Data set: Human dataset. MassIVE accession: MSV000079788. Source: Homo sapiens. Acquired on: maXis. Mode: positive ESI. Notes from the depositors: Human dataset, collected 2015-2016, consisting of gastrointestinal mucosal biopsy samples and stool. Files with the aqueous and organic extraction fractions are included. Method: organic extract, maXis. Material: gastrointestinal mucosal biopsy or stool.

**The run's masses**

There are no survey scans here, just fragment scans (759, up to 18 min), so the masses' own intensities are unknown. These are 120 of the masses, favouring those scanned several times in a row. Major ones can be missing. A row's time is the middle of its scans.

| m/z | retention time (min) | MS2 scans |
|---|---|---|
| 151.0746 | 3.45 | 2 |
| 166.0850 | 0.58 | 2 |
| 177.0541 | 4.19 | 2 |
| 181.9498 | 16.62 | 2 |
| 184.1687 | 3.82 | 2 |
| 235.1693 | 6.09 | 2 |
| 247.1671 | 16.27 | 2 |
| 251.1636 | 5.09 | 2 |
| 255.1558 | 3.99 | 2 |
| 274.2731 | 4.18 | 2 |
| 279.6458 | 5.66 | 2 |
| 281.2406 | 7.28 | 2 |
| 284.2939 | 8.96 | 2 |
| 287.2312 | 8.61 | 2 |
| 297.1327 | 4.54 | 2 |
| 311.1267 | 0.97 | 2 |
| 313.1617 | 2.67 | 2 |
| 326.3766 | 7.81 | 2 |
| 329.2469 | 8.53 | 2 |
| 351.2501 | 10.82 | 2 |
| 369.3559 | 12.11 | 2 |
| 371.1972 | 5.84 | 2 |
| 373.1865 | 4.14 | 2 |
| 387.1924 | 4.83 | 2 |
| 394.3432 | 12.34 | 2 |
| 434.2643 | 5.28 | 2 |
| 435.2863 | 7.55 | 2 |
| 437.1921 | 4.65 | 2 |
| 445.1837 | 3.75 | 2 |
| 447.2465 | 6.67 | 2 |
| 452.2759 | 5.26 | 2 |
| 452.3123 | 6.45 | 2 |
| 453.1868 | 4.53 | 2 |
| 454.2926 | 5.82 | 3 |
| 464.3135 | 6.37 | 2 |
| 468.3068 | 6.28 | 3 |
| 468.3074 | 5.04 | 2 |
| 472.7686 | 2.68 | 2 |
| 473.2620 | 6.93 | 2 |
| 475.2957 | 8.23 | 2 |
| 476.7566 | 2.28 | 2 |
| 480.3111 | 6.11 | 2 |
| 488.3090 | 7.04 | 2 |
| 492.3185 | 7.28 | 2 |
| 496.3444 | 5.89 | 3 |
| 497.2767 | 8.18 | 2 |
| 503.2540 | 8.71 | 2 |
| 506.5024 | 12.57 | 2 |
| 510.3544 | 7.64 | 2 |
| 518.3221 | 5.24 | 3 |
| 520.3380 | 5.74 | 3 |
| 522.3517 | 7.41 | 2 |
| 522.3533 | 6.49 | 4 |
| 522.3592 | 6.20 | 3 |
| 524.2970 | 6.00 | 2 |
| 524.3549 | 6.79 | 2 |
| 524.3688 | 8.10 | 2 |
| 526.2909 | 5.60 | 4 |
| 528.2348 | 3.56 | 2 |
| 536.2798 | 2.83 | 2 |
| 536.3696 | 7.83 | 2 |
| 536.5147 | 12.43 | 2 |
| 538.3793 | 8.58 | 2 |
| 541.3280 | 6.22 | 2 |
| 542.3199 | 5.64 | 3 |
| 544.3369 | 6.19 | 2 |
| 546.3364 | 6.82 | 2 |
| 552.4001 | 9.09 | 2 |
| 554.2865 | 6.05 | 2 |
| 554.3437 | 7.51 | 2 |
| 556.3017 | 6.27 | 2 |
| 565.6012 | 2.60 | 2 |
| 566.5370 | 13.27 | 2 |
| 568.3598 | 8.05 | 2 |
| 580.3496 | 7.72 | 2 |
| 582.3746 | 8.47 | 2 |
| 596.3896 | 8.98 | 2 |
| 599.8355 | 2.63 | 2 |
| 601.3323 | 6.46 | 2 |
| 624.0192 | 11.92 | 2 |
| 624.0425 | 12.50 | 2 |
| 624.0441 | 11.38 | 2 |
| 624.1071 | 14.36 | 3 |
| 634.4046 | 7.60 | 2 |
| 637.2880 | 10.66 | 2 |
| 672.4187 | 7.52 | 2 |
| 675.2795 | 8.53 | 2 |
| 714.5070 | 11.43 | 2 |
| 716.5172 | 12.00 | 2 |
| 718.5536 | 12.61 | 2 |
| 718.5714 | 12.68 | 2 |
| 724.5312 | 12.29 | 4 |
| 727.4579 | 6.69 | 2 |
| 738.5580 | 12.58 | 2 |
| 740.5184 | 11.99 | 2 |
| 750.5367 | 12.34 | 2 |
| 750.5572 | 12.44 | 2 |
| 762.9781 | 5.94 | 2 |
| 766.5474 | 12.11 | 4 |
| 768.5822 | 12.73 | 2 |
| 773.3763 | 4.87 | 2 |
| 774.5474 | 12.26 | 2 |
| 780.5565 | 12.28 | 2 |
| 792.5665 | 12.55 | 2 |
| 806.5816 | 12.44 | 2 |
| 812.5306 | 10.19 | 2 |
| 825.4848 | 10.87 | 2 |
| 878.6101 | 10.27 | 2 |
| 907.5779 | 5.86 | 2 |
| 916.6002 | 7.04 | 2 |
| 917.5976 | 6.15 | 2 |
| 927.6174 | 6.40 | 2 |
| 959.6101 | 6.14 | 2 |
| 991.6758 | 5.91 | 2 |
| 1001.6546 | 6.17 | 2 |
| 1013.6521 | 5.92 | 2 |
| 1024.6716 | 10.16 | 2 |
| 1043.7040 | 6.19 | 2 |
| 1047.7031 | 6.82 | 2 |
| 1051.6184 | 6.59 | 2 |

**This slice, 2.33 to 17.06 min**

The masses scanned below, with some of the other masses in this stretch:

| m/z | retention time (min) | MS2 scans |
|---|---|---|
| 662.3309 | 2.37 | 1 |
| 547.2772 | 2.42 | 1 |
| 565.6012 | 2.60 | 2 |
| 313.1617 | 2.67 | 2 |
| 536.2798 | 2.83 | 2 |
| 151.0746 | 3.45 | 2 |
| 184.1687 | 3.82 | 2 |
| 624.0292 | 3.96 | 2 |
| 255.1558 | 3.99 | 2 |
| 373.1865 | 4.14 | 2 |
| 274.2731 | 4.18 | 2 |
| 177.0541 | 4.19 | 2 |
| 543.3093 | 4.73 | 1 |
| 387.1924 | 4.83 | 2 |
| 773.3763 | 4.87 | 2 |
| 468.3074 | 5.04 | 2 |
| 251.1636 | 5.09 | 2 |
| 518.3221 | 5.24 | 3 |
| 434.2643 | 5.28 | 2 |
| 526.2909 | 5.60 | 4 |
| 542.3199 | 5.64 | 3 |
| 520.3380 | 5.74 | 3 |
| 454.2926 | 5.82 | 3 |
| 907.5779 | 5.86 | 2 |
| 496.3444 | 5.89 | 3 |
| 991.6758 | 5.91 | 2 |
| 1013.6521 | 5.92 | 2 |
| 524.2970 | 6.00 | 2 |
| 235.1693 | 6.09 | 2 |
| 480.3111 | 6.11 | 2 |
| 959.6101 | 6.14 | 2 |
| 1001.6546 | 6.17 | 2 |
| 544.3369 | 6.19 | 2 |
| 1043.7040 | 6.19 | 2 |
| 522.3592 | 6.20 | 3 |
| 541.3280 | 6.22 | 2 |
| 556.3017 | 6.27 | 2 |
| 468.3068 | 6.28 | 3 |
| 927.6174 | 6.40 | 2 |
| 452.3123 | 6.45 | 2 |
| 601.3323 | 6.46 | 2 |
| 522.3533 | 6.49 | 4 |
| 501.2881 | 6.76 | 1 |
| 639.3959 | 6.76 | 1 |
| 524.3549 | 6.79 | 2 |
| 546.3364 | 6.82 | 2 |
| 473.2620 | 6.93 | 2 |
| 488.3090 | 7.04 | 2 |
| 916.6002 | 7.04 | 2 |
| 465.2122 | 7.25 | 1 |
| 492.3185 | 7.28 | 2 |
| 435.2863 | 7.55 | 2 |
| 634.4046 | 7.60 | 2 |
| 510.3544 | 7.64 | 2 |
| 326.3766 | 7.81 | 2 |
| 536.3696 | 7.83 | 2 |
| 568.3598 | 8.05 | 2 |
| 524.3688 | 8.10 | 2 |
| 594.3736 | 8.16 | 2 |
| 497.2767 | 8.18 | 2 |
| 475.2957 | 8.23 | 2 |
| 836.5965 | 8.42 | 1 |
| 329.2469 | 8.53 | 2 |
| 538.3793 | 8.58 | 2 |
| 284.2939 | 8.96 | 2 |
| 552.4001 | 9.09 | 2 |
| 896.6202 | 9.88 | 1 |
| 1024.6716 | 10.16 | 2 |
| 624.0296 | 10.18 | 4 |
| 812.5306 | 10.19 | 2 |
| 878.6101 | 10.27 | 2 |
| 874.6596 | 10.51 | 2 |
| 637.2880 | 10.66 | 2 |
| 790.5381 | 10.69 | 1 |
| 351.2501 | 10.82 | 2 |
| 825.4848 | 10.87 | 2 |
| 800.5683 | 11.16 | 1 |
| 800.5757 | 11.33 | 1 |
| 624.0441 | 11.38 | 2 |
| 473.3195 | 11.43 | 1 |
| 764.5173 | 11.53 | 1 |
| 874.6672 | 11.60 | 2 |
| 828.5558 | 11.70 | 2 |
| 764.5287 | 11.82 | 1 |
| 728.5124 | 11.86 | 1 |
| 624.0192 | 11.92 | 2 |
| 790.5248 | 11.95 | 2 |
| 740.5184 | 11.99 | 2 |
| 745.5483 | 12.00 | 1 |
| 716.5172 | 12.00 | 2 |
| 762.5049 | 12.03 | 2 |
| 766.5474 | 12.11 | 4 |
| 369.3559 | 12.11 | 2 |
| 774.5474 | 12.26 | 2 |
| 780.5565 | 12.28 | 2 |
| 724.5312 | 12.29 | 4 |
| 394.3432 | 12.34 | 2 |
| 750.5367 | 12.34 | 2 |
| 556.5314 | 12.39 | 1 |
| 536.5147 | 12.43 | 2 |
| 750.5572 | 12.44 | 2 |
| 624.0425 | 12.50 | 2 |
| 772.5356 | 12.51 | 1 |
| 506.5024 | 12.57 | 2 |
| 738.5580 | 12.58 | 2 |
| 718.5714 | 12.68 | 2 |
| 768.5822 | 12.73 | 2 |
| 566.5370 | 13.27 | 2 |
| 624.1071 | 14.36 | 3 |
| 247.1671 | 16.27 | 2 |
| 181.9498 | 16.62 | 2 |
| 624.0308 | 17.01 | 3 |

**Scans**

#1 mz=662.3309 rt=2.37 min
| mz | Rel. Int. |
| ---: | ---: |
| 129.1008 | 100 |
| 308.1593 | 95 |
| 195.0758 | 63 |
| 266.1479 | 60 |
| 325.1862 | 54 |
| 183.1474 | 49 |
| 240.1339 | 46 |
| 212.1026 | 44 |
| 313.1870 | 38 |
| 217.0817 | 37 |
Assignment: Ion formula probably C27H48N7O12+.
Peak assignments:
  129.1008 = C6H13N2O+
  183.1474 = C10H19N2O+
  195.0758 = C9H11N2O3+
  212.1026 = C9H14N3O3+
  240.1339 = C11H18N3O3+
  266.1479 = C13H20N3O3+

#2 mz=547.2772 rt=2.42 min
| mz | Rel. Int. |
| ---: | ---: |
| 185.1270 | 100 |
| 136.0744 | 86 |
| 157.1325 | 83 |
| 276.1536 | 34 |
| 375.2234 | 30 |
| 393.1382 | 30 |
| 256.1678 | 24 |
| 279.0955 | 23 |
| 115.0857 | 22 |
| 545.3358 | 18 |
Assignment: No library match. Formula: undetermined. Low-mass fragments fit 115.0857 C5H11N2O+.

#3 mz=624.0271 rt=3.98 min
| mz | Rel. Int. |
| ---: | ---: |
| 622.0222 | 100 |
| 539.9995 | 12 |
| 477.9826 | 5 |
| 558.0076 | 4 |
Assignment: Reads as inorganic or metal-containing ion. A better scan would help confirm this.

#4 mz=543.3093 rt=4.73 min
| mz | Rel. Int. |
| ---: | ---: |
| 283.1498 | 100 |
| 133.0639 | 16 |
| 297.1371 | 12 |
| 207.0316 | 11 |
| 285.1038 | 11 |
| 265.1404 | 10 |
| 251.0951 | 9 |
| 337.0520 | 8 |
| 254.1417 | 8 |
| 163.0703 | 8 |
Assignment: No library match. Tentative formulas, best first: C27H47N2O7S+, score 0.30.

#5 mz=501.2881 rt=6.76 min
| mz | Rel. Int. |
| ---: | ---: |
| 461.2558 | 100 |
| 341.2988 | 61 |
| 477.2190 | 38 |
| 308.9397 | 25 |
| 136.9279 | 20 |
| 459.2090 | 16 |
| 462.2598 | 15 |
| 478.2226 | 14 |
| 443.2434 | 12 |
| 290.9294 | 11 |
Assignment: Ion formula probably C24H47NaO7P+. This ion alone may not settle the call. Some main peaks are unassigned, so the spectrum may be mixed.

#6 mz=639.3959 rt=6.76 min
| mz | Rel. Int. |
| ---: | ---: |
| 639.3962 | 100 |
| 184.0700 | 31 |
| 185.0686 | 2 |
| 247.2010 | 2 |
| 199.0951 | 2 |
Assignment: Likely the lipid PC 22:2;O2 (C30H56NO10P, [M+NH4]+). A better scan would help confirm this.
Peak assignments:
  184.0700 = C5H15NO4P+
  199.0951 = C10H15O4+
  247.2010 = C12H27N2O3+
  639.3962 = C30H60N2O10P+ (precursor)

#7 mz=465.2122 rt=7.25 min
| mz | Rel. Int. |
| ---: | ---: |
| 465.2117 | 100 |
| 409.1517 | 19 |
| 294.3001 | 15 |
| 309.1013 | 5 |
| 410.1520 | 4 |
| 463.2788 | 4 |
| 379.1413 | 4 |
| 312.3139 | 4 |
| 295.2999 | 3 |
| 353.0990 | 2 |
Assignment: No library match. Formula: undetermined. Mass differences fit C4H8 to 409.1517.

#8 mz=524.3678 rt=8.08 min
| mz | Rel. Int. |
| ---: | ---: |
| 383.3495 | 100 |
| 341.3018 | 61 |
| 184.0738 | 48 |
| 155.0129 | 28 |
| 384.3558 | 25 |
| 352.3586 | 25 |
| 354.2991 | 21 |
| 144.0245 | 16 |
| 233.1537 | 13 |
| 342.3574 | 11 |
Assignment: Ion formula probably C26H55NO7P+. Class: Glycerophospholipids.
Peak assignments:
  233.1537 = C15H21O2+
  341.3018 = C21H41O3+
  352.3586 = C23H46NO+
  354.2991 = C21H40NO3+
  383.3495 = C24H47O3+

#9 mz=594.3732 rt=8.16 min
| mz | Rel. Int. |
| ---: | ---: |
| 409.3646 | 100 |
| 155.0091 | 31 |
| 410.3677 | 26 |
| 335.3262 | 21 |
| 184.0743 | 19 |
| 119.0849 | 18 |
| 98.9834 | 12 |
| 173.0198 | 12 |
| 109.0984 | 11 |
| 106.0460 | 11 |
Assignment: A weak lead: PS O-23:1, C29H56NO9P, [M+H]+.
Peak assignments:
  98.9834 = H4O4P+
  119.0849 = C9H11+
  155.0091 = C3H8O5P+
  173.0198 = C3H10O6P+
  335.3262 = C23H43O+
  409.3646 = C26H49O3+

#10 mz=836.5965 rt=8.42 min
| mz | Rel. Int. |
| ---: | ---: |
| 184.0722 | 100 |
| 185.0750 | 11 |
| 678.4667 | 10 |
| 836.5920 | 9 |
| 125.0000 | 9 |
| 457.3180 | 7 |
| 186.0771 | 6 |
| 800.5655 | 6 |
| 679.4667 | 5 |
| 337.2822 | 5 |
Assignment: Ion formula probably C44H87NO11P+. This ion alone may not settle the call.
Peak assignments:
  125.0000 = C2H6O4P+
  184.0722 = C5H15NO4P+
  337.2822 = C18H42O3P+
  836.5920 = C44H87NO11P+ (precursor)

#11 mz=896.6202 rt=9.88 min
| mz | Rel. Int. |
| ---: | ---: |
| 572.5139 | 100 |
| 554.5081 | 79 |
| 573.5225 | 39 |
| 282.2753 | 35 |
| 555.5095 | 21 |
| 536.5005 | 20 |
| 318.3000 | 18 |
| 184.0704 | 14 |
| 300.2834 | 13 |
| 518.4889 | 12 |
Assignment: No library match. Formula: undetermined. Mass differences fit C12H20O10 to 572.5139.

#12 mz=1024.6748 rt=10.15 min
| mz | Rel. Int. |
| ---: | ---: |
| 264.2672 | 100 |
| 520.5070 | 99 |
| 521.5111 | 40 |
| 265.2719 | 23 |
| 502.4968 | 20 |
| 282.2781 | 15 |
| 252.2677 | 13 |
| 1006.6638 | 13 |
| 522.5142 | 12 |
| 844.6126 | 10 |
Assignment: [M+H]+ of C52H97NO18; a weak lead is iGb3Cer d18:1/16:0, CCCCCCCCCCCCCC=CC(O)C(COC1OC(CO)C(OC2OC(CO)C(O)C(OC3OC(CO)C(O)C(O)C3O)C2O)C(O)C1O)NC(=O)CCCCCCCCCCCCCCC or something close to it. Some main peaks are unassigned, so the spectrum may be mixed.

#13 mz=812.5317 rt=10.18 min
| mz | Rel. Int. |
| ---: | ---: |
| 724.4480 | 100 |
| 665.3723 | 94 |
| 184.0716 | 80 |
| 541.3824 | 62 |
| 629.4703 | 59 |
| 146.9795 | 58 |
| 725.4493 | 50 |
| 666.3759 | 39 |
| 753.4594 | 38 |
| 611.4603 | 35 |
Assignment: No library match. Formula: undetermined. Mass differences fit C3H9N to 753.4594.

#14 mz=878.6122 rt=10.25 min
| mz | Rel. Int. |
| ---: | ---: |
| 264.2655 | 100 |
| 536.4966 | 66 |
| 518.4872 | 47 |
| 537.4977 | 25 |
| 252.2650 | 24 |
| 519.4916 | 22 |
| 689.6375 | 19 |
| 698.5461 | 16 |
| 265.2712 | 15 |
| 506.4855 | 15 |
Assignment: A weak lead: Hex2Cer 34:1;O3, C46H87NO14, [M+H]+.
Peak assignments:
  252.2650 = C17H34N+
  264.2655 = C18H34N+
  506.4855 = C33H64NO2+
  518.4872 = C34H64NO2+
  536.4966 = C34H66NO3+
  698.5461 = C40H76NO8+

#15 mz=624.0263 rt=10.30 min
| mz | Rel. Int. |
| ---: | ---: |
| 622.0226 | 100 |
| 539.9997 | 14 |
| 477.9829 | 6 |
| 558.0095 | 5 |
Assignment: Reads as inorganic or metal-containing ion. A better scan would help confirm this.

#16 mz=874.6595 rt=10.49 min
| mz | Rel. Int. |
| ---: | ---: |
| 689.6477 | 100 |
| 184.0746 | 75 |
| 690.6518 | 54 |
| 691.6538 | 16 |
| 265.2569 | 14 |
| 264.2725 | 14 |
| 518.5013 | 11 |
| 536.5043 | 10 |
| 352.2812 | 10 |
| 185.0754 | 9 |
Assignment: Likely the lipid PS 42:1 (C48H92NO10P, [M+H]+). A better scan would help confirm this.
Peak assignments:
  352.2812 = C21H38NO3+
  689.6477 = C42H90O4P+
  690.6518 = C41H89NO4P+

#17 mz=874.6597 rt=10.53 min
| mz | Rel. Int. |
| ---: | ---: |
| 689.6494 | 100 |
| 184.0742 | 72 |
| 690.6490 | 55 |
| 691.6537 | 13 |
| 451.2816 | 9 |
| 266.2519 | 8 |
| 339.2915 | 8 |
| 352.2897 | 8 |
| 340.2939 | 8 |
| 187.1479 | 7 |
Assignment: Likely the lipid PS 42:1 (C48H92NO10P, [M+H]+). A better scan would help confirm this.
Peak assignments:
  187.1479 = C14H19+
  689.6494 = C42H90O4P+
  690.6490 = C41H89NO4P+

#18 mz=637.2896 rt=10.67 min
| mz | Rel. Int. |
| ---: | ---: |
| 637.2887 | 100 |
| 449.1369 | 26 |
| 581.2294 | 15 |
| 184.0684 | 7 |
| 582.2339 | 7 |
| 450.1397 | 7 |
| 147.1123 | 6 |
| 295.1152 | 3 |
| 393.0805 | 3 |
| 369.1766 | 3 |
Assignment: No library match. Formula: undetermined. Mass differences fit C4H8 to 581.2294.

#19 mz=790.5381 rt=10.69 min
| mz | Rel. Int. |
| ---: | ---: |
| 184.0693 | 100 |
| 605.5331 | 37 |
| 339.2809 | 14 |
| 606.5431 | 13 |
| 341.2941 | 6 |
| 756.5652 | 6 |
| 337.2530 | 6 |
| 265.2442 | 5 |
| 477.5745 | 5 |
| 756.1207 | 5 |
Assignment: Ion formula probably C45H77NO8P+.

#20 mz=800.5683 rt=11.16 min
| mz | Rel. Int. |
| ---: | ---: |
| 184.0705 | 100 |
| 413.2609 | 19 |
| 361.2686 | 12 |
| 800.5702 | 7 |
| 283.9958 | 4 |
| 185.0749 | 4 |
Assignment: Ion formula probably C44H83NO9P+. A better scan would help confirm this.
Peak assignments:
  184.0705 = C5H15NO4P+
  361.2686 = C23H37O3+
  800.5702 = C44H83NO9P+ (precursor)

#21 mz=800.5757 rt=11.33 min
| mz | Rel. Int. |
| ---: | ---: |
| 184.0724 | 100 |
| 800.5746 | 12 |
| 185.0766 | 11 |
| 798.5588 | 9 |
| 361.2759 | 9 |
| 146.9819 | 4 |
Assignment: C44H83NO9P+; most likely C44H82NO9P as [M+H]+. No structure assigned. Class: Glycerophospholipids.
Peak assignments:
  146.9819 = C4H4O4P+
  184.0724 = C5H15NO4P+
  800.5746 = C44H83NO9P+ (precursor)

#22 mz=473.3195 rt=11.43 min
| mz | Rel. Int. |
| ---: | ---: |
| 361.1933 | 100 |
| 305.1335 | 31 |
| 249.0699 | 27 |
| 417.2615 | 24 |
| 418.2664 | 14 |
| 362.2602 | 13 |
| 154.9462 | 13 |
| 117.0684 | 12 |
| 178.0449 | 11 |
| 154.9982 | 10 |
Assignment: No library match. Tentative formulas, best first: C24H45N2O7+, score 0.10.

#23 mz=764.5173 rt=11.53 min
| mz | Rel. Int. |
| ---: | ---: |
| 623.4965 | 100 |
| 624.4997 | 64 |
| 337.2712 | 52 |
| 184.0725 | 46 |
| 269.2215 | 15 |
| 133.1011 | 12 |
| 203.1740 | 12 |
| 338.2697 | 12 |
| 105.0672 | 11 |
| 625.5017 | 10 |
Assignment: Ion formula C43H75NO8P+; adduct and structure open. Class: Glycerophospholipids.
Peak assignments:
  133.1011 = C10H13+
  337.2712 = C21H37O3+
  338.2697 = C20H36NO3+

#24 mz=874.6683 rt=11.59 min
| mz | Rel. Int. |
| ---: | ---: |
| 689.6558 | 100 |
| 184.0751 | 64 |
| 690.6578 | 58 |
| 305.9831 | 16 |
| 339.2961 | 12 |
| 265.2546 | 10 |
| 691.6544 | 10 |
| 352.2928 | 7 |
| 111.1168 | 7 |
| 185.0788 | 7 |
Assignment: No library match. Formula: undetermined. Low-mass fragments fit 111.1168 C8H15+.

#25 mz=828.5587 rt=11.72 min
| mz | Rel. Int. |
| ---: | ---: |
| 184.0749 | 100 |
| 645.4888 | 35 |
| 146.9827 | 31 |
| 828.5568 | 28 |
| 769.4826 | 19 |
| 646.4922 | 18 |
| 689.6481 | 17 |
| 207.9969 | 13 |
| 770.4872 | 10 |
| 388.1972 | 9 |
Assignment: Ion formula probably C46H80NNaO8P+. Class: Glycerophospholipids. A better scan would help confirm this.
Peak assignments:
  146.9827 = C4H4O4P+
  184.0749 = C12H10NO+

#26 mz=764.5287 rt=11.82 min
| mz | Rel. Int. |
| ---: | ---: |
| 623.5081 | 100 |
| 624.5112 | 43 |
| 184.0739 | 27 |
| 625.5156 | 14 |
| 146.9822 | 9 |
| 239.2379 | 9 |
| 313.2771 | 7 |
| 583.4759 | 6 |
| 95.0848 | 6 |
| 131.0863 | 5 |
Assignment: Ion formula C43H75NO8P+; adduct and structure open.

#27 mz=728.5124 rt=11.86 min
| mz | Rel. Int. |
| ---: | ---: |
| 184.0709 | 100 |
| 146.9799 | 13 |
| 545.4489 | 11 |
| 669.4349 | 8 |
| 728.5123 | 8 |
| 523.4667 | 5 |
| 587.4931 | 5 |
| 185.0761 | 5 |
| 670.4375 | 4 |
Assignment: Ion formula probably C38H76NNaO8P+. Class: Glycerophospholipids. A better scan would help confirm this.
Peak assignments:
  146.9799 = C2H5NaO4P+
  587.4931 = C36H68NaO4+
  669.4349 = C35H67NaO8P+ loss of C3H9N
  670.4375 = C34H66NNaO8P+ loss of C4H10
  728.5123 = C38H76NNaO8P+ (precursor)

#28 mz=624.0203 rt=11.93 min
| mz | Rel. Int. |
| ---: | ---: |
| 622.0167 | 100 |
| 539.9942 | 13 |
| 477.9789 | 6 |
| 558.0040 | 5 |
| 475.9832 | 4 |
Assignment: Reads as inorganic or metal-containing ion. A better scan would help confirm this.

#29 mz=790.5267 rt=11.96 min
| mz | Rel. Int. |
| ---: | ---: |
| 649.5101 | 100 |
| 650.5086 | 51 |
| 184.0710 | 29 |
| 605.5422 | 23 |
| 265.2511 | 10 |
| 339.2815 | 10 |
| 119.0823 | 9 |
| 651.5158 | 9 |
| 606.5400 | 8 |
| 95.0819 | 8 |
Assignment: Ion formula probably C45H77NO8P+. A better scan would help confirm this.

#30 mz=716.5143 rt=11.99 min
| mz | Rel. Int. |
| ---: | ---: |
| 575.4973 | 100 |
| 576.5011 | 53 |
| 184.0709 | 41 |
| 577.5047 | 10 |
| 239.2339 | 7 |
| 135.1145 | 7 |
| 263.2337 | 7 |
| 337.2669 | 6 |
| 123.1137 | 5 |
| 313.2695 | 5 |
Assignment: Ion formula probably C39H75NO8P+. Class: Glycerophospholipids. A better scan would help confirm this.
Peak assignments:
  135.1145 = C10H15+
  184.0709 = C5H15NO4P+
  239.2339 = C16H31O+
  263.2337 = C18H31O+
  313.2695 = C19H37O3+
  575.4973 = C37H67O4+

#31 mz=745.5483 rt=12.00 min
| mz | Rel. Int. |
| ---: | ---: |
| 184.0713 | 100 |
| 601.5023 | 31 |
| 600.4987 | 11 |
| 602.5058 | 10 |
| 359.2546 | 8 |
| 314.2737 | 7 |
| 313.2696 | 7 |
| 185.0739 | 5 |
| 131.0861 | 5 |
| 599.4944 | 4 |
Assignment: Likely the lipid PC 32:3 (C40H74NO8P, [M+NH4]+).
Peak assignments:
  131.0861 = C10H11+
  184.0713 = C5H15NO4P+
  313.2696 = C19H37O3+

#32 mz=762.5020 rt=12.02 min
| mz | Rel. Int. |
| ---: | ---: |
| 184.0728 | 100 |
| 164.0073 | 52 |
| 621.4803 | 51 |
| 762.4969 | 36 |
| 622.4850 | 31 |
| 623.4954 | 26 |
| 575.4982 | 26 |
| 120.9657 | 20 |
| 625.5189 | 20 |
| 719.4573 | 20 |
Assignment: Ion formula probably C41H74NNaO8P+.
Peak assignments:
  164.0073 = C2H8NNaO4P+
  621.4803 = C39H66NaO4+
  719.4573 = C39H69NaO8P+ loss of C2H5N
  762.4969 = C41H74NNaO8P+ (precursor)

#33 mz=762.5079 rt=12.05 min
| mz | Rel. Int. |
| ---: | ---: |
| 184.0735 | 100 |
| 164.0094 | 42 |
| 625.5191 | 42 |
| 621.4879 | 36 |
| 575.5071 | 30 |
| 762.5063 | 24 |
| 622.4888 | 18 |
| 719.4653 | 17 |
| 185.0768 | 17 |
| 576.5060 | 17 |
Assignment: Ion formula probably C41H74NNaO8P+. This ion alone may not settle the call.
Peak assignments:
  719.4653 = C39H69NaO8P+ loss of C2H5N
  762.5063 = C41H74NNaO8P+ (precursor)

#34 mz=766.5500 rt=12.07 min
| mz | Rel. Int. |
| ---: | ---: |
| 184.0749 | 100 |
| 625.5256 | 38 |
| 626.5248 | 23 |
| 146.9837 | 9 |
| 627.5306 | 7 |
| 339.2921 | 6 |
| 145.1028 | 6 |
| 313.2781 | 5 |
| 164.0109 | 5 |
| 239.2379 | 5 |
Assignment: Ion formula probably C40H81NO10P+. A better scan would help confirm this.
Peak assignments:
  146.9837 = C4H4O4P+
  184.0749 = C12H10NO+
  239.2379 = C16H31O+
  625.5256 = C38H74O4P+

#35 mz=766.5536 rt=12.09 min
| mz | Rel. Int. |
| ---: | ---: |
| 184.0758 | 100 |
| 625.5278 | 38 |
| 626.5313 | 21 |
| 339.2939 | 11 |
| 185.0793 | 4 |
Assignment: Ion formula probably C40H81NO10P+. A better scan would help confirm this.
Peak assignments:
  184.0758 = C12H10NO+
  625.5278 = C38H74O4P+
  626.5313 = C37H72NO6+

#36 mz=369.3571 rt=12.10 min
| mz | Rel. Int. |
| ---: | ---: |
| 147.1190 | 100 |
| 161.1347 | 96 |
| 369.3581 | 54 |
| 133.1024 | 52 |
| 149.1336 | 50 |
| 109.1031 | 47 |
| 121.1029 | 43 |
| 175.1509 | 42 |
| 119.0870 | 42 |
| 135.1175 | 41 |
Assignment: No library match. Formula: undetermined. Low-mass fragments fit 135.1175 C10H15+.

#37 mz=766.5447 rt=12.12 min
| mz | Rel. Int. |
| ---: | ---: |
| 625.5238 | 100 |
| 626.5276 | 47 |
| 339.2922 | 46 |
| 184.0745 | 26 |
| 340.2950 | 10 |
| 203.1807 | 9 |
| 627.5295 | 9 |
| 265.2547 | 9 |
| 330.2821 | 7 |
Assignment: Ion formula probably C43H77NO8P+. A better scan would help confirm this.

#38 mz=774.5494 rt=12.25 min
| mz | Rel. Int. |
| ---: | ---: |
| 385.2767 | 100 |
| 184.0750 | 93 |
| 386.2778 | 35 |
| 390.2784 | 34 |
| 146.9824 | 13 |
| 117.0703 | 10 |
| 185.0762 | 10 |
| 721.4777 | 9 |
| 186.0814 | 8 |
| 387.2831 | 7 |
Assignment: Ion formula probably C45H77NO7P+. A better scan would help confirm this.
Peak assignments:
  117.0703 = C9H9+
  146.9824 = C4H4O4P+
  184.0750 = C12H10NO+

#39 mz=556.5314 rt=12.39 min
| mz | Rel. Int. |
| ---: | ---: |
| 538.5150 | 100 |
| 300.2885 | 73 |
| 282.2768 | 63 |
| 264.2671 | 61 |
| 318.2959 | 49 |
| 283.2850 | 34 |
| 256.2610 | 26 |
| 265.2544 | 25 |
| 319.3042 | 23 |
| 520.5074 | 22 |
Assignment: Ion formula probably C34H70NO4+.
Peak assignments:
  256.2610 = C16H34NO+
  264.2671 = C18H34N+
  282.2768 = C18H36NO+
  300.2885 = C18H38NO2+
  318.2959 = C18H40NO3+
  520.5074 = C34H66NO2+ loss of 2 H2O
  538.5150 = C34H68NO3+ loss of H2O

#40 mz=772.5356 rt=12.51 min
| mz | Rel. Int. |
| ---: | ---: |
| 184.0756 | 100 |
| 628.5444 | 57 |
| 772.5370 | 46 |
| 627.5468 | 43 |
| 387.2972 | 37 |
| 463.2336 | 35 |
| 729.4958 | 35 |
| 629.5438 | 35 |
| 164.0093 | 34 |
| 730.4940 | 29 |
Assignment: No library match. Formula: undetermined.

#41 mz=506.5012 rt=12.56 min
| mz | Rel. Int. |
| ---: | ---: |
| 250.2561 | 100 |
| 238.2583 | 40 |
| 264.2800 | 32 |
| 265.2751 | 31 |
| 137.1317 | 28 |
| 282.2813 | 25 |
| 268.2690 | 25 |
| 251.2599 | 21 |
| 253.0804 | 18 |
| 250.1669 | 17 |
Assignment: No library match. Formula: undetermined.

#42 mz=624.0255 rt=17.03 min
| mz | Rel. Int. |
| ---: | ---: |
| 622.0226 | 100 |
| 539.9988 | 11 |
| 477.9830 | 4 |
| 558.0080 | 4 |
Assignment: Reads as inorganic or metal-containing ion. A better scan would help confirm this.

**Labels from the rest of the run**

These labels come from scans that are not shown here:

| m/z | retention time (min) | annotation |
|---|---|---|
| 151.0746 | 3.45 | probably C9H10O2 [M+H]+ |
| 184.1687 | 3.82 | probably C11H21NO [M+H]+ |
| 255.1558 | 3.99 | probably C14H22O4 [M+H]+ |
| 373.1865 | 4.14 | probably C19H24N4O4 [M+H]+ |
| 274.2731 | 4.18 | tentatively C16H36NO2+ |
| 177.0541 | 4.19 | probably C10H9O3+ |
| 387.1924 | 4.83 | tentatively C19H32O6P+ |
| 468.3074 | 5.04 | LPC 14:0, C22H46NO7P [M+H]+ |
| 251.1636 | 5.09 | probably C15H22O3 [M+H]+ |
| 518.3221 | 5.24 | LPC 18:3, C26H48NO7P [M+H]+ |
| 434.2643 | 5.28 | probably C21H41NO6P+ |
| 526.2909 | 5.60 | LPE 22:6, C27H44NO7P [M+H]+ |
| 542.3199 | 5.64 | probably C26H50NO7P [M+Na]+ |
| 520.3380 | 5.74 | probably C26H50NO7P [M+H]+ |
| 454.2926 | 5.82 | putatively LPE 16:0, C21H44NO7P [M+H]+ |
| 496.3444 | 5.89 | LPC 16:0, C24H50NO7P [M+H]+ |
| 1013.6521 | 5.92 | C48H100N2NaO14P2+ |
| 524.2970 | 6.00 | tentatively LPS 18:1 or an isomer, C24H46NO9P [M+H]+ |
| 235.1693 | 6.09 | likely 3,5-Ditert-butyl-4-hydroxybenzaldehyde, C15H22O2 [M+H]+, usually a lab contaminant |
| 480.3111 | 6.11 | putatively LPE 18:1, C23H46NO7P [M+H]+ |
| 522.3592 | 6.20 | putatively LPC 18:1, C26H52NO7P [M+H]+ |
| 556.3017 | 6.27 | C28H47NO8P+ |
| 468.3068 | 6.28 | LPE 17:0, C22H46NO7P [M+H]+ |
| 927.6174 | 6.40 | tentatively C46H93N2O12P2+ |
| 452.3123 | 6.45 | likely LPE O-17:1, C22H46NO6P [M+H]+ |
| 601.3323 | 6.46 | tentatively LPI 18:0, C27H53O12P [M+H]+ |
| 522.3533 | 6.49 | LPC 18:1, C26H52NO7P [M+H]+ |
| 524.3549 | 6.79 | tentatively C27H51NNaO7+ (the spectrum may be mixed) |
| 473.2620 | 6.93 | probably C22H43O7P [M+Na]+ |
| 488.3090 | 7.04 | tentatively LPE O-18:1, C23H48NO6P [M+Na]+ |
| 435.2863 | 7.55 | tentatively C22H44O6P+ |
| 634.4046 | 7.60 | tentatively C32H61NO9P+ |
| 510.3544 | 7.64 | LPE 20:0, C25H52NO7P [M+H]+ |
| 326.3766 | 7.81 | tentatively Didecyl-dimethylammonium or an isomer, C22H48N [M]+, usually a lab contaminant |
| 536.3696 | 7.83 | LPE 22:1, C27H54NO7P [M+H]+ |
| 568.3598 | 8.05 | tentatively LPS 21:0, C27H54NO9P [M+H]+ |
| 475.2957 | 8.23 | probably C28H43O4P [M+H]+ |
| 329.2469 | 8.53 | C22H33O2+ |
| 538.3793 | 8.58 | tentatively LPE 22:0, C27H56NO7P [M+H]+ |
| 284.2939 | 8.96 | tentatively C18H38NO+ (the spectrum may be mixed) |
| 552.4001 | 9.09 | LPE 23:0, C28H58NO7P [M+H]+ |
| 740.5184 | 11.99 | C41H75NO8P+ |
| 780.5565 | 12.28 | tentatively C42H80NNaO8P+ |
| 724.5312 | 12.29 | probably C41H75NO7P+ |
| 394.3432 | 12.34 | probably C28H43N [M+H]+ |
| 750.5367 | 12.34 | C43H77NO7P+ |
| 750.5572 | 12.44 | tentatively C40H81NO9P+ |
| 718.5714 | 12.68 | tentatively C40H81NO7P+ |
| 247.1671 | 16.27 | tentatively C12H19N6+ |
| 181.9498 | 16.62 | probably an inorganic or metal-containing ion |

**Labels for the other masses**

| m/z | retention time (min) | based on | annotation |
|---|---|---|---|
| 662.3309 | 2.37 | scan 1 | tentatively C27H48N7O12+ |
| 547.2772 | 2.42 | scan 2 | not assigned |
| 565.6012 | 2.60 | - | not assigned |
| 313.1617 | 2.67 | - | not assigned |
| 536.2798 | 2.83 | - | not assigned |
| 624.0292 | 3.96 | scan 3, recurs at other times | probably an inorganic or metal-containing ion (perhaps background, or a peak's tail) |
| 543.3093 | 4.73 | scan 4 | not assigned |
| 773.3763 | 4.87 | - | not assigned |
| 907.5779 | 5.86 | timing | probably [2M+H]+ of the molecule that gives 454.2926 (putatively LPE 16:0) |
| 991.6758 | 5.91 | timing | probably [2M+H]+ of the molecule that gives 496.3444 (LPC 16:0) |
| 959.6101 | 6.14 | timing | probably [2M+H]+ of the molecule that gives 480.3111 (putatively LPE 18:1) |
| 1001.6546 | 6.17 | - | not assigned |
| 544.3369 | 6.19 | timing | probably [M+Na]+ of the molecule that gives 522.3592 (putatively LPC 18:1) |
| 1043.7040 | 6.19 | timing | probably [2M+H]+ of the molecule that gives 522.3592 (putatively LPC 18:1) |
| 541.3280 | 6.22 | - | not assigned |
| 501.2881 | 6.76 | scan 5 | tentatively C24H47NaO7P+ (the spectrum may be mixed) |
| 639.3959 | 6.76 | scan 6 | likely PC 22:2;O2, C30H56NO10P [M+NH4]+ |
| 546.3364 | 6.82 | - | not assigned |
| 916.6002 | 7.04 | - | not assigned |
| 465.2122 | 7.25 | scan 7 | not assigned |
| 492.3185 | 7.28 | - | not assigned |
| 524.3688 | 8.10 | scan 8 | tentatively C26H55NO7P+ |
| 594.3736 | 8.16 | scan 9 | tentatively PS O-23:1, C29H56NO9P [M+H]+ |
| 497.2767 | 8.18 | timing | probably [M+Na]+ of the molecule that gives 475.2957 (C28H43O4P) |
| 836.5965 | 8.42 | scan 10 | tentatively C44H87NO11P+ |
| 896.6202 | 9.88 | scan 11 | not assigned |
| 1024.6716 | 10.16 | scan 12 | tentatively iGb3Cer d18:1/16:0 or an isomer, C52H97NO18 [M+H]+ (the spectrum may be mixed) |
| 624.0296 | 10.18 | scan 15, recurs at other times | probably an inorganic or metal-containing ion (perhaps background, or a peak's tail) |
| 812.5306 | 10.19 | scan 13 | not assigned |
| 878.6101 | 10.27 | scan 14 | tentatively Hex2Cer 34:1;O3, C46H87NO14 [M+H]+ |
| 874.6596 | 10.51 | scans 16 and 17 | likely PS 42:1, C48H92NO10P [M+H]+ |
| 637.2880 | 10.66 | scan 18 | not assigned |
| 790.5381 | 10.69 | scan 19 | tentatively C45H77NO8P+ |
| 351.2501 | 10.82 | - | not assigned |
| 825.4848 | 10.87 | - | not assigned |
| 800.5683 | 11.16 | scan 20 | tentatively C44H83NO9P+ |
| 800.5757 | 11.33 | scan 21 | probably C44H82NO9P [M+H]+ |
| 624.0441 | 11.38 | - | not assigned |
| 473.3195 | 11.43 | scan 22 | not assigned |
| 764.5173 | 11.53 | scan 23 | C43H75NO8P+ |
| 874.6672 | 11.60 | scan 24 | not assigned |
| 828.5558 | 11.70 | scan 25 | tentatively C46H80NNaO8P+ |
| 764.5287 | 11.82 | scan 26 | probably C43H75NO8P+ |
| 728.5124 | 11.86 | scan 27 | tentatively C38H76NNaO8P+ |
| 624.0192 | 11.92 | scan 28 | probably an inorganic or metal-containing ion |
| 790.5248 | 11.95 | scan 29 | tentatively C45H77NO8P+ |
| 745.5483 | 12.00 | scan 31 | likely PC 32:3, C40H74NO8P [M+NH4]+ |
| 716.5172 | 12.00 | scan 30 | tentatively C39H75NO8P+ |
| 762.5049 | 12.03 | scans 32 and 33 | tentatively C41H74NNaO8P+ |
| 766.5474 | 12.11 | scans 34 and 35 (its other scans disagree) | tentatively C40H81NO10P+ |
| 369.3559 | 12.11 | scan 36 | not assigned |
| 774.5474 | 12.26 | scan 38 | tentatively C45H77NO7P+ |
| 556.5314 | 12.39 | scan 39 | tentatively C34H70NO4+ |
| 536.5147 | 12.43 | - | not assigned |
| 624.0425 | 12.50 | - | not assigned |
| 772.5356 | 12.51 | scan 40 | not assigned |
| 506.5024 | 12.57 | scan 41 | not assigned |
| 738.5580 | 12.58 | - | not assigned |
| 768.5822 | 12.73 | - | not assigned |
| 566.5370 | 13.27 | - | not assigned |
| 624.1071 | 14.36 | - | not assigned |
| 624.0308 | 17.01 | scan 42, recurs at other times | probably an inorganic or metal-containing ion (perhaps background, or a peak's tail) |

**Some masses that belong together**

- At 5.82 min, 2 masses probably come from one molecule, putatively LPE 16:0 (C21H44NO7P): 454.2926 [M+H]+ and 907.5779 [2M+H]+.
- At 5.89 min, 2 masses probably come from one molecule, LPC 16:0 (C24H50NO7P): 496.3444 [M+H]+ and 991.6758 [2M+H]+.
- At 6.11 min, 2 masses probably come from one molecule, putatively LPE 18:1 (C23H46NO7P): 480.3111 [M+H]+ and 959.6101 [2M+H]+.
- At 6.20 min, 3 masses probably come from one molecule, putatively LPC 18:1 (C26H52NO7P): 522.3592 [M+H]+, 544.3369 [M+Na]+ and 1043.7040 [2M+H]+.
- At 8.23 min, 2 masses probably come from one molecule, C28H43O4P: 475.2957 [M+H]+ and 497.2767 [M+Na]+.